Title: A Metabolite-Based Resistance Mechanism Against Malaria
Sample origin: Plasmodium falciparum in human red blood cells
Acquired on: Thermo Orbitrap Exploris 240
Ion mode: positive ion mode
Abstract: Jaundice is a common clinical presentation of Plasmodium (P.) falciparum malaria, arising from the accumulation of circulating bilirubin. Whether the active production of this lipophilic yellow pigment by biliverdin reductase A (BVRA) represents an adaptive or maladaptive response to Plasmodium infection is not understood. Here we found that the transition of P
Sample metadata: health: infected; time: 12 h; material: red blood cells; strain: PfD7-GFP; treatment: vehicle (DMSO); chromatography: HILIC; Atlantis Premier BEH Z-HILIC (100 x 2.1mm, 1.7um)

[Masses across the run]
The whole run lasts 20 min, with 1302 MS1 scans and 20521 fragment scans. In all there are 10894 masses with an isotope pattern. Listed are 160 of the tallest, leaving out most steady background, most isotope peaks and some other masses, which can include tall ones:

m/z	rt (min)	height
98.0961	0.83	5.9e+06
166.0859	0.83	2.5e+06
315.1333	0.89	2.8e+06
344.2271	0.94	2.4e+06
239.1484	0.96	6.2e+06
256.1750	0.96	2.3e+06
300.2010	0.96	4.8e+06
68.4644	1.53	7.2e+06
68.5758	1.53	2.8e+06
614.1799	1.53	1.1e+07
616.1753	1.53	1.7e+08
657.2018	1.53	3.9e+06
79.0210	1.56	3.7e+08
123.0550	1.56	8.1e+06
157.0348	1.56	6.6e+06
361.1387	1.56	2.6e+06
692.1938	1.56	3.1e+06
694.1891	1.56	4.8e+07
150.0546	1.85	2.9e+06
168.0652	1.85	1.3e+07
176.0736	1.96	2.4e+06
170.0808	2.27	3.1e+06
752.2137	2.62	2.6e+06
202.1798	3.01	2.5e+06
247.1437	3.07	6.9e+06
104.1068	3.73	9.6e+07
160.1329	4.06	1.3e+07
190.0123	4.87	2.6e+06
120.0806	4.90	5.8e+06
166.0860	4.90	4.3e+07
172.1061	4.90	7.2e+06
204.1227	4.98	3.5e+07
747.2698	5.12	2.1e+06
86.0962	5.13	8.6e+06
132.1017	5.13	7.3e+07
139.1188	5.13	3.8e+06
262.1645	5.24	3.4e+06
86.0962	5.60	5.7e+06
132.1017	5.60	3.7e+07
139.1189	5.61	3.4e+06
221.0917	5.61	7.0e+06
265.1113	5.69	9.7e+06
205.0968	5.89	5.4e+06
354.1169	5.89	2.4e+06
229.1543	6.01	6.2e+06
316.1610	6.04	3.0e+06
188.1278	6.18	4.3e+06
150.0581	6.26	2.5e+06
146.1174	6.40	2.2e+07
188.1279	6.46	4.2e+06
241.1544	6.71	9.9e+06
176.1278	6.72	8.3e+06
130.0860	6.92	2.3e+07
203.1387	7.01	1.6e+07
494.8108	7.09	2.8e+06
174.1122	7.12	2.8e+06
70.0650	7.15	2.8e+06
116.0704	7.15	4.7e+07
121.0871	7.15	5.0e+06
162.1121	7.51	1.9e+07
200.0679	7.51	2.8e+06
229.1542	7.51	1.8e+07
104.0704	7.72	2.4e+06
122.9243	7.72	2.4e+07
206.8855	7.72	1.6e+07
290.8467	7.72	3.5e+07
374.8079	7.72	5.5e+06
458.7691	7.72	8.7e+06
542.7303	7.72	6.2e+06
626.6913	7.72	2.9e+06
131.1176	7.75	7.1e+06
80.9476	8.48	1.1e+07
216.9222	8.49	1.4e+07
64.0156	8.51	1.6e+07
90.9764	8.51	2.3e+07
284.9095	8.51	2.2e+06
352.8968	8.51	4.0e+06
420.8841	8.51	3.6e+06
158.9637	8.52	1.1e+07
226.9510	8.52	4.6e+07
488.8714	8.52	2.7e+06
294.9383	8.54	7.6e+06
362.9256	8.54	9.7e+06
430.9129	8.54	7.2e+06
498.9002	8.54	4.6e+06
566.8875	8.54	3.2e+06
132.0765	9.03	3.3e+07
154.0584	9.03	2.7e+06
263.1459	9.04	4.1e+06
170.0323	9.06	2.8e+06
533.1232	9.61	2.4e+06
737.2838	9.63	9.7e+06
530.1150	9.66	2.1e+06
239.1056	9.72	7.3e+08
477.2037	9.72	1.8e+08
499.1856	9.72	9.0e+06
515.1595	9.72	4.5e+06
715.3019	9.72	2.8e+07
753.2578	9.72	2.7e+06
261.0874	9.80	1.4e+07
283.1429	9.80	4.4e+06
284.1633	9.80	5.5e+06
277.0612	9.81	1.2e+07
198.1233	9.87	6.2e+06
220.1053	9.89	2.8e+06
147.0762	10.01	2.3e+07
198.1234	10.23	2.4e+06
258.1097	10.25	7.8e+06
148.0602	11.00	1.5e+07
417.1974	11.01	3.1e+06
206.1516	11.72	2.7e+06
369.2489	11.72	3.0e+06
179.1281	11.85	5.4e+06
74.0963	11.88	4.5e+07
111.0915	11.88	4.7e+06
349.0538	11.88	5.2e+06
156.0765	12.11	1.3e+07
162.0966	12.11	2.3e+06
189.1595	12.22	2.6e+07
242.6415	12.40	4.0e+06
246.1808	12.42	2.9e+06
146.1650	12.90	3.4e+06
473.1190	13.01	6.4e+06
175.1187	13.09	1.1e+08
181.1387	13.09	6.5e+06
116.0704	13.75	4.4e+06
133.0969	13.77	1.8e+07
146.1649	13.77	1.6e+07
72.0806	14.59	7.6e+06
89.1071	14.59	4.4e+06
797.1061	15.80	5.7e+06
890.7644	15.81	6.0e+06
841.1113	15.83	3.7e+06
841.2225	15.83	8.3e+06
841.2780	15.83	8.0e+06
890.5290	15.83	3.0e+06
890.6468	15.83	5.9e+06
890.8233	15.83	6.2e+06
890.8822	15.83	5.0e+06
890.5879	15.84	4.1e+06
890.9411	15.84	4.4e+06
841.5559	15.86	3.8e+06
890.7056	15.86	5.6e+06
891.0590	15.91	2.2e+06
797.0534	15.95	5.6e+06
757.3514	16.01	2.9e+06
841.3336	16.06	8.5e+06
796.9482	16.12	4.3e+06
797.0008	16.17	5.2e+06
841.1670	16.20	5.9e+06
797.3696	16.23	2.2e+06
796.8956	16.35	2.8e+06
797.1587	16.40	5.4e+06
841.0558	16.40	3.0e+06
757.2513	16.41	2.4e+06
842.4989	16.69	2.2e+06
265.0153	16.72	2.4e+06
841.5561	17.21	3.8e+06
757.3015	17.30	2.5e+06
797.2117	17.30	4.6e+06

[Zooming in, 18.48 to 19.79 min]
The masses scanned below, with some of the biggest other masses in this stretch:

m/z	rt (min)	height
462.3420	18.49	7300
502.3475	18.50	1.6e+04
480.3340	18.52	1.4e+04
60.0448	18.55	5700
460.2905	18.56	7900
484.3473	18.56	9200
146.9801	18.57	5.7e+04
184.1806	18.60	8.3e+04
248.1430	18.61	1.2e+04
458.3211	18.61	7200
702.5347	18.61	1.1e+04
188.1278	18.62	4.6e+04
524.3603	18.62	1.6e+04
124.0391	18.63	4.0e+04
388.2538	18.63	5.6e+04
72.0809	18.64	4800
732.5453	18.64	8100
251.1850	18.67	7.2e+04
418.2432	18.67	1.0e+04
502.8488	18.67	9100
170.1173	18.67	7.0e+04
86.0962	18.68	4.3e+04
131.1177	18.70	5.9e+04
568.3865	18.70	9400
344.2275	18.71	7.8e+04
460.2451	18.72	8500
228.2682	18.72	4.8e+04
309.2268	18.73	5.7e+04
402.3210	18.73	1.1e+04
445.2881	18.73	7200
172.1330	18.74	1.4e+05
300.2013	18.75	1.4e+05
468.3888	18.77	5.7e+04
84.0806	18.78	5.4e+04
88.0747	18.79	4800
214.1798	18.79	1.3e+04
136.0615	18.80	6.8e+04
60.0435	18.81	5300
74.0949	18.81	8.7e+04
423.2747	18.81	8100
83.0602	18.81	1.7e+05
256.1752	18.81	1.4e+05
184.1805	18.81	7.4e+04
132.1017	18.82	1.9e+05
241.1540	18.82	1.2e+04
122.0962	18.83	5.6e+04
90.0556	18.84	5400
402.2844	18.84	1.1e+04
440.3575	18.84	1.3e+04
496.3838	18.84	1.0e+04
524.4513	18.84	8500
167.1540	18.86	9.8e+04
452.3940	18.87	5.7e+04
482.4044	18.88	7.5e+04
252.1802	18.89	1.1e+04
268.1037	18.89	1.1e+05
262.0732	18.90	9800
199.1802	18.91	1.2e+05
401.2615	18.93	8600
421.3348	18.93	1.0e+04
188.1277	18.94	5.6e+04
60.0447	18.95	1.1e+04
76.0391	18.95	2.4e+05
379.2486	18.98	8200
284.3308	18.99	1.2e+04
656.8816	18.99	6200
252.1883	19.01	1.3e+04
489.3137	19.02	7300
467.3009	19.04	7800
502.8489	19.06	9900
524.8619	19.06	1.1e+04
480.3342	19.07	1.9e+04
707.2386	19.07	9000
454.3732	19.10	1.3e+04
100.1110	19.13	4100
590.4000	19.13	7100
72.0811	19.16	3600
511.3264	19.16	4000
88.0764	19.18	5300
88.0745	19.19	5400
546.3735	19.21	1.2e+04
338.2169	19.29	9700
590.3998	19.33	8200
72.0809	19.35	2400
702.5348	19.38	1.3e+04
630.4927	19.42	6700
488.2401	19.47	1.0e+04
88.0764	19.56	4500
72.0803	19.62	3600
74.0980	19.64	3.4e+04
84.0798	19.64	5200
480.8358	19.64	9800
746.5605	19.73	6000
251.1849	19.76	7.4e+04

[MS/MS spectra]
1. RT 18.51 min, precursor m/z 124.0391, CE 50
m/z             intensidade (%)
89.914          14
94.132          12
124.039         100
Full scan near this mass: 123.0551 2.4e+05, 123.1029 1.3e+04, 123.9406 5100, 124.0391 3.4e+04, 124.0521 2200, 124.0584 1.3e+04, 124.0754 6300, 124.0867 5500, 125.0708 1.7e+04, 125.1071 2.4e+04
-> Composition C6H6NO2+; not identified further. A better scan would help confirm this.

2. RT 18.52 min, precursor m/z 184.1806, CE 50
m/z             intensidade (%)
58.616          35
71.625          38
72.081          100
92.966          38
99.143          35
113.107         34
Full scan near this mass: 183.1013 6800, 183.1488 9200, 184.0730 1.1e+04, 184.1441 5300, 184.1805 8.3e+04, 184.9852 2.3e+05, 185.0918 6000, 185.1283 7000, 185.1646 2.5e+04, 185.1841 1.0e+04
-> Likely formula C10H21N3 ([M+H]+, ion C10H22N3+). Some main peaks are unassigned, so the spectrum may be mixed.

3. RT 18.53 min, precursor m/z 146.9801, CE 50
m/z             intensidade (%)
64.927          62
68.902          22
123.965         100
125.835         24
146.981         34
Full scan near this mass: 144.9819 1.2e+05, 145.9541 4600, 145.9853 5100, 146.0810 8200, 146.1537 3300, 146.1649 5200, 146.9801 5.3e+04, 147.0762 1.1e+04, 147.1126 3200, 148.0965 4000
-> Reads as inorganic or metal-containing ion.

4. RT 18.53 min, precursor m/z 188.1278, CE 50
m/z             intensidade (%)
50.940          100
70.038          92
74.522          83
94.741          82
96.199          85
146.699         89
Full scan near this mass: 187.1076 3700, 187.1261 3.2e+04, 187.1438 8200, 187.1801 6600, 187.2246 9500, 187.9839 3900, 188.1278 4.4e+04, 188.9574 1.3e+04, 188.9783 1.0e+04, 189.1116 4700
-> Composition C9H18NO3+; not identified further. A better scan would help confirm this. Some main peaks are unassigned, so the spectrum may be mixed.

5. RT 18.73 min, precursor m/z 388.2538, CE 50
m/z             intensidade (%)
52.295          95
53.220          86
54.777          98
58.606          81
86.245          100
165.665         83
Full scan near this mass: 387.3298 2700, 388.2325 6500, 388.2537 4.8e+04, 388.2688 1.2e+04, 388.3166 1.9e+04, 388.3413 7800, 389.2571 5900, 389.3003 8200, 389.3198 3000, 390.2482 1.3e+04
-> Best ion formula, uncertain: C16H38NO9+. A better scan would help confirm this. Some main peaks are unassigned, so the spectrum may be mixed.

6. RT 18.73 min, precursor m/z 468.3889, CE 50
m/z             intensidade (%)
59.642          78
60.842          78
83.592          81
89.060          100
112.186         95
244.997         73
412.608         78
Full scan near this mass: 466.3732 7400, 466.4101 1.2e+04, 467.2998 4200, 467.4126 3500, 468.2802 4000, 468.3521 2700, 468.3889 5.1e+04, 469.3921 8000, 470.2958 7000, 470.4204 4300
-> Best ion formula, uncertain: C24H54NO7+. A better scan would help confirm this. Some main peaks are unassigned, so the spectrum may be mixed.

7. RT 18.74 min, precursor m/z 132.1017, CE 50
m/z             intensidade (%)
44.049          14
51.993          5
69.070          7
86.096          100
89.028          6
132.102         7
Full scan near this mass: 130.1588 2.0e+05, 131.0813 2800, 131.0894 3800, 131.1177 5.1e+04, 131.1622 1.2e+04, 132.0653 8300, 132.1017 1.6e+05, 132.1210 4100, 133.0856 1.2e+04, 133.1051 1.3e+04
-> Likely formula C6H13NO2 ([M+H]+, ion C6H14NO2+).
Structure candidates for C6H13NO2 [M+H]+, most likely first:
Leucine, CC(C)CC(N)C(=O)O: 0.34
something else: 0.66
Annotated peaks:
44.049: C2H6N+
69.070: C5H9+
86.096: C5H12N+
132.102: precursor

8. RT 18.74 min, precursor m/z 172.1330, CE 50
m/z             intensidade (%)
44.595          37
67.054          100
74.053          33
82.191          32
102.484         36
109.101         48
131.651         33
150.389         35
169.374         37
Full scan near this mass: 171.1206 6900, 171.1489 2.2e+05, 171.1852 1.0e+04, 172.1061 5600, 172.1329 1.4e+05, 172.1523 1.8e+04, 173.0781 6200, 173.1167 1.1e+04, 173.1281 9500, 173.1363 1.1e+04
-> Composition C9H18NO2+; not identified further. Some main peaks are unassigned, so the spectrum may be mixed.

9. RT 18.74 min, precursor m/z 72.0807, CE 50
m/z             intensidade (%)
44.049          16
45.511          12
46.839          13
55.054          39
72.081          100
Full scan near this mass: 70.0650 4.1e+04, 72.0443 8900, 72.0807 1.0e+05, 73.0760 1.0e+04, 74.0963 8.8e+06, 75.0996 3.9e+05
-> Likely formula C4H9N ([M+H]+, ion C4H10N+).
Structure candidates, most likely first:
Pyrrolidine, C1CCNC1 as [M+H]+: 0.22
1-aminobutan-2-ol, CCC(O)CN as [M+H-H2O]+: 0.03
something else: 0.75
Annotated peaks:
44.049: C2H6N+
55.054: C4H7+
72.081: precursor

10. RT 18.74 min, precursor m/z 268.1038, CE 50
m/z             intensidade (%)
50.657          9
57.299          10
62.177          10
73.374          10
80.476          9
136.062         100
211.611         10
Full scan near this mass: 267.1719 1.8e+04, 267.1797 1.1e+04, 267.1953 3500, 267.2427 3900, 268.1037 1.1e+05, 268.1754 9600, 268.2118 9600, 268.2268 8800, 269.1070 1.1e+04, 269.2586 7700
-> Composition C10H14N5O4+; not identified further. A better scan would help confirm this.
Structure candidates for C10H13N5O4 [M+H]+, most likely first:
2-(hydroxymethyl)-5-(2-imino-1H-purin-9-yl)oxolane-3,4-diol, N=c1nc2c(c[nH]1)ncn2C1OC(CO)C(O)C1O: 0.16
2-(6-aminopurin-9-yl)oxane-3,4,5-triol, Nc1ncnc2c1ncn2C1OCC(O)C(O)C1O: 0.05
Adenosine, Nc1ncnc2c1ncn2C1OC(CO)C(O)C1O: 0.05
something else: 0.74
Annotated peaks:
136.062: C5H6N5+

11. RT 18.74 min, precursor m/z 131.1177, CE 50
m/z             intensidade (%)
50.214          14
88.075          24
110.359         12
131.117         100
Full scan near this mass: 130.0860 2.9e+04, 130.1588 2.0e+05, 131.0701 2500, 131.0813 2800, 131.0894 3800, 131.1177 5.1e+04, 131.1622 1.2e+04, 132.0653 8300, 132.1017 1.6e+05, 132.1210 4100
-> Composition C6H15N2O+; not identified further. A better scan would help confirm this.

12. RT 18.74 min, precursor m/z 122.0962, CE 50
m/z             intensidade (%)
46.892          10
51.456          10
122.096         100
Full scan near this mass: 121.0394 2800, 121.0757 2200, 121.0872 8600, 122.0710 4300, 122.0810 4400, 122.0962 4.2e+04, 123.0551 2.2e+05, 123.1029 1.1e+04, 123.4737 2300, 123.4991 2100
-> Best ion formula, uncertain: C8H12N+. This ion alone may not settle the call.

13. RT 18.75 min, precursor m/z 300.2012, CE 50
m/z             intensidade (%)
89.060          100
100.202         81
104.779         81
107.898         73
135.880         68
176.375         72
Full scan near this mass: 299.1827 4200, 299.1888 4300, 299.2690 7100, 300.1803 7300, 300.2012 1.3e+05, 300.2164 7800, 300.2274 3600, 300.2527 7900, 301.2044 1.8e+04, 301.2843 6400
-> Best ion formula, uncertain: C12H30NO7+. This ion alone may not settle the call. Some main peaks are unassigned, so the spectrum may be mixed.

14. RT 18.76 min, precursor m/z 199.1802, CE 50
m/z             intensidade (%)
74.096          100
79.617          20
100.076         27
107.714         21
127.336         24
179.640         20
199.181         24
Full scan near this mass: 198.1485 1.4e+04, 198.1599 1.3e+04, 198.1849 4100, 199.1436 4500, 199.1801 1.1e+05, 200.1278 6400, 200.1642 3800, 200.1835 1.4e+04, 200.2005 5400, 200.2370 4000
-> Likely formula C11H22N2O ([M+H]+, ion C11H23N2O+).
Structure candidates for C11H22N2O [M+H]+, most likely first:
3-cyclohexyl-1,1-diethylurea, CCN(CC)C(=O)NC1CCCCC1: 0.22
something else: 0.78
Annotated peaks:
74.096: C4H12N+
100.076: C5H10NO+
199.181: precursor

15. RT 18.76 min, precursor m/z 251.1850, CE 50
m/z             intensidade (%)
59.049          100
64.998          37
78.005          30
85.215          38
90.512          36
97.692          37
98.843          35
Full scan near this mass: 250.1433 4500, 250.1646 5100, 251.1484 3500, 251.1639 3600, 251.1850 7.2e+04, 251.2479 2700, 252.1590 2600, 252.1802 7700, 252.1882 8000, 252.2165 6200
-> Best ion formula, uncertain: C12H27O5+. Some main peaks are unassigned, so the spectrum may be mixed.

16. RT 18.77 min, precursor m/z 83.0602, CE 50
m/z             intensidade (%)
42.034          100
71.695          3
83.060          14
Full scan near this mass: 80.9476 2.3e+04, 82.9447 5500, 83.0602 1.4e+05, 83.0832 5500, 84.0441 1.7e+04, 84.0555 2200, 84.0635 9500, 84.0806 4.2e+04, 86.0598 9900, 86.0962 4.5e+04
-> Composition C4H7N2+; not identified further. A better scan would help confirm this.
Annotated peaks:
42.034: C2H4N+
83.060: precursor

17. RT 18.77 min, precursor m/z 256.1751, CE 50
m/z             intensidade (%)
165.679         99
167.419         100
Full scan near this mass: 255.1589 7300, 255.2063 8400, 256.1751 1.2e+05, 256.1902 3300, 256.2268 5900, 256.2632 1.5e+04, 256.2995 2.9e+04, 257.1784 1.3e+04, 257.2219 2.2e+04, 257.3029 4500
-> Composition C10H26NO6+; not identified further. This ion alone may not settle the call. Some main peaks are unassigned, so the spectrum may be mixed.

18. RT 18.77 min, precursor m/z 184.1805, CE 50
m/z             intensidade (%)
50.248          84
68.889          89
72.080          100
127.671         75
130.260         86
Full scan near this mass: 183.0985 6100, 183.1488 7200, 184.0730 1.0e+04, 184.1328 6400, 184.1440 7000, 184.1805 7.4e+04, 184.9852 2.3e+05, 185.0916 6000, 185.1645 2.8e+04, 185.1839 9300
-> Composition C10H22N3+; not identified further. A better scan would help confirm this. Some main peaks are unassigned, so the spectrum may be mixed.

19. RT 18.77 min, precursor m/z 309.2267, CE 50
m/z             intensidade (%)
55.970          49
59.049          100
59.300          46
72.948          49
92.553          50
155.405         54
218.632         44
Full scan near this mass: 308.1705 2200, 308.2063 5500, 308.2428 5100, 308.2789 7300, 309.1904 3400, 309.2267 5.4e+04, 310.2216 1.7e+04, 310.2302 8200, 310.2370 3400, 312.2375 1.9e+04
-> Best ion formula, uncertain: C15H33O6+. Some main peaks are unassigned, so the spectrum may be mixed.

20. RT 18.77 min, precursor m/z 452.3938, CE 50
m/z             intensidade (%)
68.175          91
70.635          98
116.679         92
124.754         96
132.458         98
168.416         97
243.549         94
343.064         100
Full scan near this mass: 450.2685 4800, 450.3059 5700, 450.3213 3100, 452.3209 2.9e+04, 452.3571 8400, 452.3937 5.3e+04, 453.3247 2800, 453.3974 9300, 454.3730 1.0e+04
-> Best ion formula, uncertain: C24H54NO6+. A better scan would help confirm this. Some main peaks are unassigned, so the spectrum may be mixed.

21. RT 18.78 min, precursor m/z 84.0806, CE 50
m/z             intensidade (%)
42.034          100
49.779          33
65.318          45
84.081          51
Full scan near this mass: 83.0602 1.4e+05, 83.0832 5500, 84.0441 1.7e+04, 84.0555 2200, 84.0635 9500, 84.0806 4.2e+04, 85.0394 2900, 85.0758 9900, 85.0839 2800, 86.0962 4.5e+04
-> Composition C5H10N+; not identified further. A better scan would help confirm this.
Annotated peaks:
42.034: C2H4N+
84.081: precursor

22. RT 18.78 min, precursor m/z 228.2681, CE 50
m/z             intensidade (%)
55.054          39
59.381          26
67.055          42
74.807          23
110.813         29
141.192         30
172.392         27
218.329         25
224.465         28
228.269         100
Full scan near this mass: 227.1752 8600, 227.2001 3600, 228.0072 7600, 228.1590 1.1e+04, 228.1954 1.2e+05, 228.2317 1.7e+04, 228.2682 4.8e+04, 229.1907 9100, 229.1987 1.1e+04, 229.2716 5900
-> Best ion formula, uncertain: C15H34N+. Some main peaks are unassigned, so the spectrum may be mixed. The spectrum may be mixed.

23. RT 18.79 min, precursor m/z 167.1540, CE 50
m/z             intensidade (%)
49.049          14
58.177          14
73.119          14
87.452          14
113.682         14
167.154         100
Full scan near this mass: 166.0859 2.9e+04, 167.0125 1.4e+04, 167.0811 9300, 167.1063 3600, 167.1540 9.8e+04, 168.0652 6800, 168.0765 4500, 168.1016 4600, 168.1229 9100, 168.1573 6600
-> Composition C10H19N2+; not identified further. A better scan would help confirm this.

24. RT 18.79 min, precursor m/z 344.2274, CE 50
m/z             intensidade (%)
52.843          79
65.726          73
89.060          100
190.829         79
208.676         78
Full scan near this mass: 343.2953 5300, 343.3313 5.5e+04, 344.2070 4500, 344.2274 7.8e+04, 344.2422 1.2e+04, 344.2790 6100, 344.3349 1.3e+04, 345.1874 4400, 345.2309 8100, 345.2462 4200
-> Best ion formula, uncertain: C14H34NO8+. A better scan would help confirm this. Some main peaks are unassigned, so the spectrum may be mixed.

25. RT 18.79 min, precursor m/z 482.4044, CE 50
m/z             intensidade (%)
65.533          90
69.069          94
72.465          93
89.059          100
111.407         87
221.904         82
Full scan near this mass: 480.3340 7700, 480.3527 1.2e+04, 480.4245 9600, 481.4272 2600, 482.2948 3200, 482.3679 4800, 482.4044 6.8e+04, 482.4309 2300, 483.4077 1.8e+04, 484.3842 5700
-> Best ion formula, uncertain: C25H56NO7+. A better scan would help confirm this. Some main peaks are unassigned, so the spectrum may be mixed.

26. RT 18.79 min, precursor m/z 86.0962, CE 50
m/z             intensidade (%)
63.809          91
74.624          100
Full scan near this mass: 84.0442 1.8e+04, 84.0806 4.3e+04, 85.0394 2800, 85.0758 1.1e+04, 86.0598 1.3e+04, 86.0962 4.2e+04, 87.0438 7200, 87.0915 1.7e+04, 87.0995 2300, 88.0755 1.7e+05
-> Composition C5H12N+; not identified further. A better scan would help confirm this. Some main peaks are unassigned, so the spectrum may be mixed.

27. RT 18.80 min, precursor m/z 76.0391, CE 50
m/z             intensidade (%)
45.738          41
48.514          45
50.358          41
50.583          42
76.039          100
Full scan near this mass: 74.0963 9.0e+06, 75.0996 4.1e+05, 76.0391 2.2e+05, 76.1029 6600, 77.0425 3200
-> Composition C2H6NO2+; not identified further. A better scan would help confirm this. Some main peaks are unassigned, so the spectrum may be mixed.

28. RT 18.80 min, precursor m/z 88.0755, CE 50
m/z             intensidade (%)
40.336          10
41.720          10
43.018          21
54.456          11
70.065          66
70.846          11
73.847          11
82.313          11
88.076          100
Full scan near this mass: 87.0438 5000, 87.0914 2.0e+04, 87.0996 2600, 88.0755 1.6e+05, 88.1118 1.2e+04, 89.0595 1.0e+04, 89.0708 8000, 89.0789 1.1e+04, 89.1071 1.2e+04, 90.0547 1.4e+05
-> Likely formula C4H9NO ([M+H]+, ion C4H10NO+).
Structure candidates for C4H9NO [M+H]+, most likely first:
Dimethylacetamide, CC(=O)N(C)C: 0.24
3-aminobutan-2-one, CC(=O)C(C)N: 0.07
pyrrolidin-3-ol, OC1CCNC1: 0.04
2-(1-Aziridinyl)ethanol, OCCN1CC1: 0.03
something else: 0.62
Annotated peaks:
43.018: C2H3O+
70.065: C4H8N+
88.076: precursor

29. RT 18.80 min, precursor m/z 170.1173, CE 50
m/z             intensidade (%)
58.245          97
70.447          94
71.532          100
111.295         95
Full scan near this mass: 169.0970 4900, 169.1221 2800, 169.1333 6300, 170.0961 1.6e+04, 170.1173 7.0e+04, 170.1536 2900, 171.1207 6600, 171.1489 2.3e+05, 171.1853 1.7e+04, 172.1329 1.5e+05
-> Composition C9H16NO2+; not identified further. A better scan would help confirm this. Some main peaks are unassigned, so the spectrum may be mixed.

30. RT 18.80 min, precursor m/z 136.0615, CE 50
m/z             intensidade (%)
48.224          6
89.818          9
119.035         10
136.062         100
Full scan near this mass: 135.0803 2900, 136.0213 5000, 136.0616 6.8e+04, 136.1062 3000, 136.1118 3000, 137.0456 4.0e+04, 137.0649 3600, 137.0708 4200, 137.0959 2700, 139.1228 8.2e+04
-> Composition C5H6N5+; not identified further. A better scan would help confirm this.

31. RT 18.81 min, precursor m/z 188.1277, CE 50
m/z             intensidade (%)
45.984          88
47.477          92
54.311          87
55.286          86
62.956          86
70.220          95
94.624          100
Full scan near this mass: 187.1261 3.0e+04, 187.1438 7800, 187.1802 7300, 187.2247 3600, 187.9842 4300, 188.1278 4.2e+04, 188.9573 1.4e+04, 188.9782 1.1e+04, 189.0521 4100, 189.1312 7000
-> Composition C9H18NO3+; not identified further. A better scan would help confirm this. Some main peaks are unassigned, so the spectrum may be mixed.

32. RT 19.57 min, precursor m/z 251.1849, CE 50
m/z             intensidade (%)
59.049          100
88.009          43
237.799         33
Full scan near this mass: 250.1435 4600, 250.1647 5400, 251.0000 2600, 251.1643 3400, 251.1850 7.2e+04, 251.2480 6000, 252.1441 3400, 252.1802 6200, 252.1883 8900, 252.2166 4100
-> Composition C12H27O5+; not identified further.
Annotated peaks:
59.049: C3H7O+

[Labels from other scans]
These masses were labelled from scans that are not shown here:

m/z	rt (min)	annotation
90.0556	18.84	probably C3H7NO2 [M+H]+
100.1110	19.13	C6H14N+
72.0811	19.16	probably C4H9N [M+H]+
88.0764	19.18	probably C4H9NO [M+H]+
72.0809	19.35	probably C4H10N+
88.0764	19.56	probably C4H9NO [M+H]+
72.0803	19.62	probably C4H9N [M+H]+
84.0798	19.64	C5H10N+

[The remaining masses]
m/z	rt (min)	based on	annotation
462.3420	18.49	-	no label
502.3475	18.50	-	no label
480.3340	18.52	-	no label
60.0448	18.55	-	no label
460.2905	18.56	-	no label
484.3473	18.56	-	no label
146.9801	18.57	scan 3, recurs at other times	probably an inorganic or metal-containing ion (perhaps background, or a peak's tail)
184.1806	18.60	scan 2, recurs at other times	probably C10H21N3 [M+H]+ (the spectrum may be mixed) (perhaps background, or a peak's tail)
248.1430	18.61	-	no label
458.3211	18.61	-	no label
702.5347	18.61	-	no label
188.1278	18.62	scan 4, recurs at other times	probably C9H18NO3+ (the spectrum may be mixed) (perhaps background, or a peak's tail)
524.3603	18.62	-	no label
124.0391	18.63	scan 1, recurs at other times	probably C6H6NO2+ (perhaps background, or a peak's tail)
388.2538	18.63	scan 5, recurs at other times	tentatively C16H38NO9+ (the spectrum may be mixed) (perhaps background, or a peak's tail)
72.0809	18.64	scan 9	probably C4H9N [M+H]+
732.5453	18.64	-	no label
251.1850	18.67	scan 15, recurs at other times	tentatively C12H27O5+ (the spectrum may be mixed) (perhaps background, or a peak's tail)
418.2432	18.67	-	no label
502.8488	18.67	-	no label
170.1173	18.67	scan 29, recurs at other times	probably C9H16NO2+ (the spectrum may be mixed) (perhaps background, or a peak's tail)
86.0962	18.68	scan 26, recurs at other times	probably C5H12N+ (the spectrum may be mixed) (perhaps background, or a peak's tail)
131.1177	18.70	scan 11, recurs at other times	probably C6H15N2O+ (perhaps background, or a peak's tail)
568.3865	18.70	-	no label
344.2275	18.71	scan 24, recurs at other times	tentatively C14H34NO8+ (the spectrum may be mixed) (perhaps background, or a peak's tail)
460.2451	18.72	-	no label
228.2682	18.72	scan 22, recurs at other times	tentatively C15H34N+ (the spectrum may be mixed) (perhaps background, or a peak's tail)
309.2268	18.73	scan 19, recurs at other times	tentatively C15H33O6+ (the spectrum may be mixed) (perhaps background, or a peak's tail)
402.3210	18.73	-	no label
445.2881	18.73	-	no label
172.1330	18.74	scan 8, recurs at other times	probably C9H18NO2+ (the spectrum may be mixed) (perhaps background, or a peak's tail)
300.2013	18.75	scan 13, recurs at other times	tentatively C12H30NO7+ (the spectrum may be mixed) (perhaps background, or a peak's tail)
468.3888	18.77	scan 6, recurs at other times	tentatively C24H54NO7+ (the spectrum may be mixed) (perhaps background, or a peak's tail)
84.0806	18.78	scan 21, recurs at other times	probably C5H10N+ (perhaps background, or a peak's tail)
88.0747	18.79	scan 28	probably C4H9NO [M+H]+
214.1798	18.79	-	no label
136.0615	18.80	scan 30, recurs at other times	probably C5H6N5+ (perhaps background, or a peak's tail)
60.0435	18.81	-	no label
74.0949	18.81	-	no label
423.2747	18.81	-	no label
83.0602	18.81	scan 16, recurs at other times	probably C4H7N2+ (perhaps background, or a peak's tail)
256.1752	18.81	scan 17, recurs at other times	probably C10H26NO6+ (the spectrum may be mixed) (perhaps background, or a peak's tail)
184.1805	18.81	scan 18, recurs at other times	probably C10H22N3+ (the spectrum may be mixed) (perhaps background, or a peak's tail)
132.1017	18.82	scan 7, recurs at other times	probably C6H13NO2 [M+H]+ (perhaps background, or a peak's tail)
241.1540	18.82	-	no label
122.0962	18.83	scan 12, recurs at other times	tentatively C8H12N+ (perhaps background, or a peak's tail)
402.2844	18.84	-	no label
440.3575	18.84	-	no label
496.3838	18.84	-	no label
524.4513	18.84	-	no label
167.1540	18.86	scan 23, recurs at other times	probably C10H19N2+ (perhaps background, or a peak's tail)
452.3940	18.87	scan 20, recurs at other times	tentatively C24H54NO6+ (the spectrum may be mixed) (perhaps background, or a peak's tail)
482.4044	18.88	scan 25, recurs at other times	tentatively C25H56NO7+ (the spectrum may be mixed) (perhaps background, or a peak's tail)
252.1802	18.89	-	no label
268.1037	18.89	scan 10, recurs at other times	probably C10H14N5O4+ (perhaps background, or a peak's tail)
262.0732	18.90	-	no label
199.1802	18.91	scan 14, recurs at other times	probably C11H22N2O [M+H]+ (perhaps background, or a peak's tail)
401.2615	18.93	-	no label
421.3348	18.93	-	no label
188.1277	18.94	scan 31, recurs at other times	probably C9H18NO3+ (the spectrum may be mixed) (perhaps background, or a peak's tail)
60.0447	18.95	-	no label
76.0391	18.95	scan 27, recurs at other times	probably C2H6NO2+ (the spectrum may be mixed) (perhaps background, or a peak's tail)
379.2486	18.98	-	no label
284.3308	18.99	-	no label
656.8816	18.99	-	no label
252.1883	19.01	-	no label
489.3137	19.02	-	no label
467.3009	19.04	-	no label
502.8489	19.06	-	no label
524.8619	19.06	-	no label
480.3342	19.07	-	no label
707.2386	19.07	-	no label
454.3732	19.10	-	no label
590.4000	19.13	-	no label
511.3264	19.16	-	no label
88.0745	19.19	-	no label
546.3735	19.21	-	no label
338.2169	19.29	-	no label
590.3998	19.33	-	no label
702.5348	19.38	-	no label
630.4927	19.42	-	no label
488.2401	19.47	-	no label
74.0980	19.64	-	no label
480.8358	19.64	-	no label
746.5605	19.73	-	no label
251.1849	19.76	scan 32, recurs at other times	C12H27O5+ (perhaps background, or a peak's tail)